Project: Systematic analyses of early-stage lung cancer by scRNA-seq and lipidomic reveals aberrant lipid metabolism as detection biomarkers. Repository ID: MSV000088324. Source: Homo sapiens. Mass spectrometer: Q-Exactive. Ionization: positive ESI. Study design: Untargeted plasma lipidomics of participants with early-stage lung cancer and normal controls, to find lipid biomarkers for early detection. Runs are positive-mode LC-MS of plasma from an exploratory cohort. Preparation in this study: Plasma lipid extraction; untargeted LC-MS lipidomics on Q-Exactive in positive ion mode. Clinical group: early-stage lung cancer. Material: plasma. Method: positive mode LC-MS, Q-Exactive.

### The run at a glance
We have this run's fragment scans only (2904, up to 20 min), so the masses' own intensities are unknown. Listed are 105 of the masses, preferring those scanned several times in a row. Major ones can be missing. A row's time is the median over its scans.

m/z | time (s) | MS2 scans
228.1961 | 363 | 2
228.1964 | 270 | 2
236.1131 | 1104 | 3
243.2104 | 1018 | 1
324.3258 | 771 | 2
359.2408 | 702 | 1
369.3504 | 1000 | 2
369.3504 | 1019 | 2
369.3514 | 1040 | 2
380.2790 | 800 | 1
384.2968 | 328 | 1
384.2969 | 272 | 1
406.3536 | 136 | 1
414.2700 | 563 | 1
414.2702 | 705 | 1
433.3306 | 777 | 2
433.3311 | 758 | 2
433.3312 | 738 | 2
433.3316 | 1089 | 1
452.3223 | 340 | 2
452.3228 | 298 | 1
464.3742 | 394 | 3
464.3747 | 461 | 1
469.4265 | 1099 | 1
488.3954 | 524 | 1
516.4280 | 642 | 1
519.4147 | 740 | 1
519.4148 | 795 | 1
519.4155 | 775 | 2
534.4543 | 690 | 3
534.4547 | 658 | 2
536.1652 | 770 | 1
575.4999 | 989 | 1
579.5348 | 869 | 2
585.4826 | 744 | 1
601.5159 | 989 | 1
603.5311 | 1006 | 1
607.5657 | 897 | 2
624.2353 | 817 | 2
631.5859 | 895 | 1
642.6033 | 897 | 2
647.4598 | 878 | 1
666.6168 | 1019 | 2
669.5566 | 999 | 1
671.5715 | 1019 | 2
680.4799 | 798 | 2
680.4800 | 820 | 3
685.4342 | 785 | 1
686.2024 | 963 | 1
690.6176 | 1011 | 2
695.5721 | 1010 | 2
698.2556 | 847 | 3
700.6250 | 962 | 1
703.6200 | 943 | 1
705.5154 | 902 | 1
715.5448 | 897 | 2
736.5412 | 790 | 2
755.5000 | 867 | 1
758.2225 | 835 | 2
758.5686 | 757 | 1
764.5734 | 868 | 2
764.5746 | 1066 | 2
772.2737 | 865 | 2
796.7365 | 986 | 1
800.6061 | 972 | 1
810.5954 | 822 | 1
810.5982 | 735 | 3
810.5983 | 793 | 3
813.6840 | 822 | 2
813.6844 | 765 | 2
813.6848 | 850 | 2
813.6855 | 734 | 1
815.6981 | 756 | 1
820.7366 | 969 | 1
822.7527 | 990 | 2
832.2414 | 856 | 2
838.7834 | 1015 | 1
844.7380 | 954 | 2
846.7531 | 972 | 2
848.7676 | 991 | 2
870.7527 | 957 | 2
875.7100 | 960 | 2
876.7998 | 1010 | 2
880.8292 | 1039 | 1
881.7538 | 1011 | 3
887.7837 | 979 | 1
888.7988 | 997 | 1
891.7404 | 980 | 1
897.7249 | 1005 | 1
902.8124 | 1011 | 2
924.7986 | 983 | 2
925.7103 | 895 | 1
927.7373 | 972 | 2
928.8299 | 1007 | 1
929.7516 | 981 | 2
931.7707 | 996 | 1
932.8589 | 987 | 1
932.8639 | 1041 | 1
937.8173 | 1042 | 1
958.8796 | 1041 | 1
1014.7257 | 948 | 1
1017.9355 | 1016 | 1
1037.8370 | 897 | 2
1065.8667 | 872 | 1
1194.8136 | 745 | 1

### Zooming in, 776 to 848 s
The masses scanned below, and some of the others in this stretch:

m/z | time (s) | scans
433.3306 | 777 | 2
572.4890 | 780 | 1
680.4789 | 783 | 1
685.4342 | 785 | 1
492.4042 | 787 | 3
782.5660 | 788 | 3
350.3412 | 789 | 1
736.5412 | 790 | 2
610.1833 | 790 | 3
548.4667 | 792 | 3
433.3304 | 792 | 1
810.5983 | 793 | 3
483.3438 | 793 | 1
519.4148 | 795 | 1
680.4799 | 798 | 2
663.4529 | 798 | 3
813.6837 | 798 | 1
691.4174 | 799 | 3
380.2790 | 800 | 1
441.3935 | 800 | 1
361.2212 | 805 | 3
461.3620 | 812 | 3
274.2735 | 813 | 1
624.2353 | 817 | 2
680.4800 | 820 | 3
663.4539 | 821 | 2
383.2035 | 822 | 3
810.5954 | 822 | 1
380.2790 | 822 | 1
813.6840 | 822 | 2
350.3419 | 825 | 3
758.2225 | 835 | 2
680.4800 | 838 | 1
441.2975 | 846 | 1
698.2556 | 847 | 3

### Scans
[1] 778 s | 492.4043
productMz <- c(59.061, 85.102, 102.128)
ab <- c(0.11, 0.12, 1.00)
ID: Best ion formula, uncertain: C30H54NO4+.

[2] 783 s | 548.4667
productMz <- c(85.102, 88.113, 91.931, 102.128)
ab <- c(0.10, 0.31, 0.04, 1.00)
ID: Low-mass fragments fit 102.128 C6H16N+, 88.113 C5H14N+, 85.102 C6H13+. Candidate ion formulas, none certain: C34H62NO4+ 0.77. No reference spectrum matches.

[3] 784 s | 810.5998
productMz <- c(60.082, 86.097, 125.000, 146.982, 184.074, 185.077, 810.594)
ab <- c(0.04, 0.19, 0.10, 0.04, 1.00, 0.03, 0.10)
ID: Assigned product ions: 184.074 C5H15NO4P+, 125.000 C2H6O4P+, 86.097 C5H12N+. Ion C46H85NO8P+, likely [M+H]+ of C46H84NO8P; structure open.

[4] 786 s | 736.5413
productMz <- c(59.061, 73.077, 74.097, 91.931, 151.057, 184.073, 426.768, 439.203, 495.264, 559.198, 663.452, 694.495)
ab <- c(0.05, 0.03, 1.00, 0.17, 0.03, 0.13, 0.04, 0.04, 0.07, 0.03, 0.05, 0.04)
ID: Low-mass fragments fit 74.097 C4H12N+, 59.061 C2H7N2+. No formula scored well. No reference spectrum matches.

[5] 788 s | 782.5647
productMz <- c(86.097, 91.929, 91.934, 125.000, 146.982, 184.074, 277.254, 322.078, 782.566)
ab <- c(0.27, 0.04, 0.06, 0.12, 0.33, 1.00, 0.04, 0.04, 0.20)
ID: Peaks explained: 146.982 C2H5NaO4P+, 86.097 C5H12N+. Ion formula C42H82NNaO8P+; adduct and structure open.

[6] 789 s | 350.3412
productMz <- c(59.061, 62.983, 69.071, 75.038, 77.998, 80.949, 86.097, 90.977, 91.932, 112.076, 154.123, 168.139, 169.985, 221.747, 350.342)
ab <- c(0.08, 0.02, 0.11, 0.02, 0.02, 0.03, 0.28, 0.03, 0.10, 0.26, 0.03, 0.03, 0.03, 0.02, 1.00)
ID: Ion C23H44NO+, likely [M+H]+ of C23H43NO; structure open.

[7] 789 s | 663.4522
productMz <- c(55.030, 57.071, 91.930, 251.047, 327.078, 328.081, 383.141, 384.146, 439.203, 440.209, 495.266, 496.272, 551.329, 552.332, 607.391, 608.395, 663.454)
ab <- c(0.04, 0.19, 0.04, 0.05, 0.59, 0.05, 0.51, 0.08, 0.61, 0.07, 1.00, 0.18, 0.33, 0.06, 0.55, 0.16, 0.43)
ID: [M+H]+ of Tris(2,4-di-tert-butylphenyl)phosphate (C42H63O4P); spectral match. CC(C)(C)c1ccc(OP(=O)(Oc2ccc(C(C)(C)C)cc2C(C)(C)C)Oc2ccc(C(C)(C)C)cc2C(C)(C)C)c(C(C)(C)C)c1

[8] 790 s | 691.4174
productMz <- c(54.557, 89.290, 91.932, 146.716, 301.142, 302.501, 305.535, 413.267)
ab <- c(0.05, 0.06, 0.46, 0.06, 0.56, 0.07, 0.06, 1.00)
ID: Ion C40H60NaO8+, likely [M+Na]+ of C40H60O8; structure open.
Candidates for C40H60O8 [M+Na]+, with the chance of each: CCC(C)C(=O)c1c(O)c(CC=C(C)C)c(O)c(C(CCCCC(C)C)c2c(O)c(CC=C(C)C)c(O)c(C(O)C(C)CC)c2O)c1O (in silico) 0.17; other 0.83

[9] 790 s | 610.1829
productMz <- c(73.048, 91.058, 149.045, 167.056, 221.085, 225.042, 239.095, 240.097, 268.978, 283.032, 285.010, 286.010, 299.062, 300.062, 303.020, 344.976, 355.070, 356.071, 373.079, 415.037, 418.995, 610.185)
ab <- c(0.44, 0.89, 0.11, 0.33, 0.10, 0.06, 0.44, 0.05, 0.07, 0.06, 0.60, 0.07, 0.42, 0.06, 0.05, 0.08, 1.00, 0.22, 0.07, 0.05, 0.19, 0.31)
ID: Reads as siloxane background ion.

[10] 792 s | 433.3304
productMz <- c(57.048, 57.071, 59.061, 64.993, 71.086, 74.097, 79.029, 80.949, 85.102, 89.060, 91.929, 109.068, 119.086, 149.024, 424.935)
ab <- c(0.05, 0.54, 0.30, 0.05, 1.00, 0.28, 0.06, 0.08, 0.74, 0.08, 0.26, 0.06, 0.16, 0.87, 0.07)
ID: Assigned product ions: 149.024 C8H5O3+, 85.102 C6H13+, 71.086 C5H11+, 57.071 C4H9+. Ion C27H45O4+, likely [M+H]+ of C27H44O4; structure open.
Candidates for C27H44O4 [M+H]+, with the chance of each: CC(C)CCCCCCCOC(=O)c1ccccc1C(=O)OCCCCCCC(C)C 0.14; 2-O-decyl 1-O-nonyl benzene-1,2-dicarboxylate, CCCCCCCCCCOC(=O)c1ccccc1C(=O)OCCCCCCCCC 0.09; other 0.77

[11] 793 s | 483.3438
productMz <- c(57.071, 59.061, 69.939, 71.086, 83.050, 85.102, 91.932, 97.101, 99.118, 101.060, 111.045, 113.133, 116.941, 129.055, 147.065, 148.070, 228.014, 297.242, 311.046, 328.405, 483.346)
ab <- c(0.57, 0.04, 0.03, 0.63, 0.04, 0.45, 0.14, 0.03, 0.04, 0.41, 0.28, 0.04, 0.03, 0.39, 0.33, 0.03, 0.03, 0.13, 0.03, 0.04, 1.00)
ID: Ion C29H48NaO4+, likely [M+Na]+ of C29H48O4; structure open. This ion alone may not settle the call.

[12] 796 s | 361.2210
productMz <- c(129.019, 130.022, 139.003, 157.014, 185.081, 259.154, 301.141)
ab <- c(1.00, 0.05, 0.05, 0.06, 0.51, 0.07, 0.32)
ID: Likely Tributyl citrate, CCCCOC(=O)CC(O)(CC(=O)OCCCC)C(=O)OCCCC (C18H32O7, [M+H]+).
Candidates for C18H32O7 [M+H]+, with the chance of each: Tributyl citrate, CCCCOC(=O)CC(O)(CC(=O)OCCCC)C(=O)OCCCC 0.86; tris(2-methylpropyl) 2-hydroxypropane-1,2,3-tricarboxylate, CC(C)COC(=O)CC(O)(CC(=O)OCC(C)C)C(=O)OCC(C)C 0.04; other 0.10

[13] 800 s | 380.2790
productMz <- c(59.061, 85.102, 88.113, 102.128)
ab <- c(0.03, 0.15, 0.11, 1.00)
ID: Assigned ions: 102.128 C6H16N+, 88.113 C5H14N+, 85.102 C6H13+. Best ion formula, uncertain: C22H38NO4+.

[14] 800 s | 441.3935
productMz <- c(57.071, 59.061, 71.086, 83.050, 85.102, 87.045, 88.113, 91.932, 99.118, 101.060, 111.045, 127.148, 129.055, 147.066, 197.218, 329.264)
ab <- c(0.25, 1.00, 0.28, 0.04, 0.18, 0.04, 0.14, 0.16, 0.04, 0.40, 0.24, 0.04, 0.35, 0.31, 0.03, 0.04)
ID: Ion C27H53O4+, likely [M+H]+ of C27H52O4; structure open. Likely class: Fatty Acyls.
Candidates for C27H52O4 [M+H]+, with the chance of each: CCCCCCCCCCCCCOC(=O)CCCCC(=O)OCCCCCCCC (in silico) 0.14; other 0.86

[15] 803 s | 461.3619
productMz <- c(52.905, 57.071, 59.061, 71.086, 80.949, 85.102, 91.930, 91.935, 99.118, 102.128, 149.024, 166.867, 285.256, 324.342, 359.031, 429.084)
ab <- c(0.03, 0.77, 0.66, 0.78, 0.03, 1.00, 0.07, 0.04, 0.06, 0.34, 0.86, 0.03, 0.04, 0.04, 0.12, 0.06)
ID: Peaks explained: 149.024 C8H5O3+, 99.118 C7H15+, 85.102 C6H13+, 71.086 C5H11+, 57.071 C4H9+. Tentatively CC(C)CCCCCCCCOC(=O)c1ccccc1C(=O)OCCCCCCCC(C)C or a related isomer (C29H48O4, [M+H]+).
Candidates for C29H48O4 [M+H]+, with the chance of each: CC(C)CCCCCCCCOC(=O)c1ccccc1C(=O)OCCCCCCCC(C)C 0.10; 1-O-decyl 2-O-undecyl benzene-1,2-dicarboxylate, CCCCCCCCCCCOC(=O)c1ccccc1C(=O)OCCCCCCCCCC 0.08; CC(C)CCCCCCCCCCOC(=O)c1ccccc1C(=O)OCCCCCC(C)C 0.05; 1-O-decyl 2-O-(9-methyldecyl) benzene-1,2-dicarboxylate, CCCCCCCCCCOC(=O)c1ccccc1C(=O)OCCCCCCCCC(C)C 0.04; 2-O-(8-methylnonyl) 1-O-undecyl benzene-1,2-dicarboxylate, CCCCCCCCCCCOC(=O)c1ccccc1C(=O)OCCCCCCCC(C)C 0.03; other 0.70

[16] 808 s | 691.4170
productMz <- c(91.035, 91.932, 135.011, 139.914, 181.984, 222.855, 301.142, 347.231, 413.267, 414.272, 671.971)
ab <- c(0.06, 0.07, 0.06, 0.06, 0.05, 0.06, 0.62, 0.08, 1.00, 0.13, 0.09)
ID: Ion C40H60NaO8+, likely [M+Na]+ of C40H60O8; structure open.

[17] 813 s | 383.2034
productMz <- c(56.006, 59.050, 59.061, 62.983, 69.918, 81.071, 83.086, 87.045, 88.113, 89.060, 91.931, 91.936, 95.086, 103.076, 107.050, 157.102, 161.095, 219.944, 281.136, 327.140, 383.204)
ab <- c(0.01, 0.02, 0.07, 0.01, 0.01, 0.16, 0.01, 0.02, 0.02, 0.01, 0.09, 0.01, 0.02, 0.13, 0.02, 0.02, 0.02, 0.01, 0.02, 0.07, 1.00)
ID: Mass differences fit C4H8 to 327.140. Likely Tributyl citrate, CCCCOC(=O)CC(O)(CC(=O)OCCCC)C(=O)OCCCC (C18H32O7, [M+Na]+). This ion alone may not settle the call.

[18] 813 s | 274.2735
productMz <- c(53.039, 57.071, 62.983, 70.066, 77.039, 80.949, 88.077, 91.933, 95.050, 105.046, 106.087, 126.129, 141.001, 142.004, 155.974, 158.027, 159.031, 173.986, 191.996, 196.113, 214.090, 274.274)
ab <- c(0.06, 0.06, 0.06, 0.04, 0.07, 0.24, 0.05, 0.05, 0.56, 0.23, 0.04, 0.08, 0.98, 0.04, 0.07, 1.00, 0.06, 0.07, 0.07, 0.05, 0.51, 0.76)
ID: Ion formula C16H36NO2+; adduct and structure open. Much of the strong signal is not assigned to this ion.

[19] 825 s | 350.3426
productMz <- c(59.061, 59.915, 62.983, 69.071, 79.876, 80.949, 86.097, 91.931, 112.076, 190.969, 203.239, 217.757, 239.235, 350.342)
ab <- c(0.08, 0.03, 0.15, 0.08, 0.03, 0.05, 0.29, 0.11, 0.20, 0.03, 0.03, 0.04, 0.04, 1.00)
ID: Assigned product ions: 112.076 C6H10NO+, 86.097 C5H12N+. Ion C23H44NO+, likely [M+H]+ of C23H43NO; structure open.

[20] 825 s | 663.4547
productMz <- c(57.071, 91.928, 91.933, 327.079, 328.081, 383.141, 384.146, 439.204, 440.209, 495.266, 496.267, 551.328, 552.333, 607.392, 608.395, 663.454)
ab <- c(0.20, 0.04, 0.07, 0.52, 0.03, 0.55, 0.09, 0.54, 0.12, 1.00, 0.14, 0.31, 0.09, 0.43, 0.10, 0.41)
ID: C42H63O4P, [M+H]+: Tris(2,4-di-tert-butylphenyl)phosphate or an isomer (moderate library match). CC(C)(C)c1ccc(OP(=O)(Oc2ccc(C(C)(C)C)cc2C(C)(C)C)Oc2ccc(C(C)(C)C)cc2C(C)(C)C)c(C(C)(C)C)c1

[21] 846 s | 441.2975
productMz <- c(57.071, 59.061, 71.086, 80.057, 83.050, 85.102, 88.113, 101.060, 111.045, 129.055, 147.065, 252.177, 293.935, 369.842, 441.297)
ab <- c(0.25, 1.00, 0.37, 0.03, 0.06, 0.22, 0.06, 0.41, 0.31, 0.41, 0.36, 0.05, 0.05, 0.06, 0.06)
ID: Low-mass fragments fit 88.113 C5H14N+, 85.102 C6H13+, 71.086 C5H11+, 59.061 C2H7N2+, 57.071 C4H9+. Candidate ion formulas, none certain: C23H41N2O6+ 0.11. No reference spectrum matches.

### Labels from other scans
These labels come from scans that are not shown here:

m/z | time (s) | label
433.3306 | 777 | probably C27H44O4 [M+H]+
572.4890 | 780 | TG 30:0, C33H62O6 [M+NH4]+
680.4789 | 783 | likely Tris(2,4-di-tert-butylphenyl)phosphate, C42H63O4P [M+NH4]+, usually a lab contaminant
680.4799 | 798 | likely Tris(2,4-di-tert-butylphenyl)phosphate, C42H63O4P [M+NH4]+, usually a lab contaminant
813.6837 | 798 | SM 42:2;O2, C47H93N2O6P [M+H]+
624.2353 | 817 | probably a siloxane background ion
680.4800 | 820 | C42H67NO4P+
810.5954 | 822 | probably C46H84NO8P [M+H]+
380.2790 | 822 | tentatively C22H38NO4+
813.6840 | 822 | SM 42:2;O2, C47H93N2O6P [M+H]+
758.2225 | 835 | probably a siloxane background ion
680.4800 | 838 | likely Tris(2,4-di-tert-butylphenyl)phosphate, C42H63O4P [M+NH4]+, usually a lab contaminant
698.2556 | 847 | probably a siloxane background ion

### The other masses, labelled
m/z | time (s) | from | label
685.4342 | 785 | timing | probably [M+Na]+ of the molecule that gives 680.4789 (likely Tris(2,4-di-tert-butylphenyl)phosphate), usually a lab contaminant
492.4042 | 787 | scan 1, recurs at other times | tentatively C30H54NO4+ (perhaps background, or a peak's tail)
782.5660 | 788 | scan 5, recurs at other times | C42H82NNaO8P+ (perhaps background, or a peak's tail)
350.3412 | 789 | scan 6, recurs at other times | probably C23H43NO [M+H]+ (perhaps background, or a peak's tail)
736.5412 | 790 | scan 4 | unknown
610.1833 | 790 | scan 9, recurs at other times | probably a siloxane background ion (perhaps background, or a peak's tail)
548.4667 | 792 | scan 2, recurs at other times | unknown (perhaps background, or a peak's tail)
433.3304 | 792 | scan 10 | probably C27H44O4 [M+H]+
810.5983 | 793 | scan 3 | probably C46H84NO8P [M+H]+
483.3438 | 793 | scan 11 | probably C29H48O4 [M+Na]+
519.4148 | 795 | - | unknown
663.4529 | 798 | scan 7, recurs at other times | putatively Tris(2,4-di-tert-butylphenyl)phosphate, C42H63O4P [M+H]+, usually a lab contaminant (perhaps background, or a peak's tail)
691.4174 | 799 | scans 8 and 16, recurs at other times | probably C40H60O8 [M+Na]+ (perhaps background, or a peak's tail)
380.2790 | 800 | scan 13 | tentatively C22H38NO4+
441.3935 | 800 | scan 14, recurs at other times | probably C27H52O4 [M+H]+ (perhaps background, or a peak's tail)
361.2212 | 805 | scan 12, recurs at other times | likely Tributyl citrate, C18H32O7 [M+H]+, usually a lab contaminant (perhaps background, or a peak's tail)
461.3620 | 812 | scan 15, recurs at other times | tentatively CC(C)CCCCCCCCOC(=O)c1ccccc1C(=O)OCCCCCCCC(C)C or an isomer, C29H48O4 [M+H]+, usually a lab contaminant (perhaps background, or a peak's tail)
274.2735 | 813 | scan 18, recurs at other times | probably C16H36NO2+ (the spectrum may be mixed) (perhaps background, or a peak's tail)
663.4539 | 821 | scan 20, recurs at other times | tentatively Tris(2,4-di-tert-butylphenyl)phosphate or an isomer, C42H63O4P [M+H]+, usually a lab contaminant (perhaps background, or a peak's tail)
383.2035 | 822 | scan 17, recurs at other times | likely Tributyl citrate, C18H32O7 [M+Na]+, usually a lab contaminant (perhaps background, or a peak's tail)
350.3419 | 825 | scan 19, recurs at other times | probably C23H43NO [M+H]+ (perhaps background, or a peak's tail)
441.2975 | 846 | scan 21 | unknown

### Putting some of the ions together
- At 783 s, 2 masses probably come from one molecule, likely Tris(2,4-di-tert-butylphenyl)phosphate (C42H63O4P), usually a lab contaminant: 680.4789 [M+NH4]+ and 685.4342 [M+Na]+.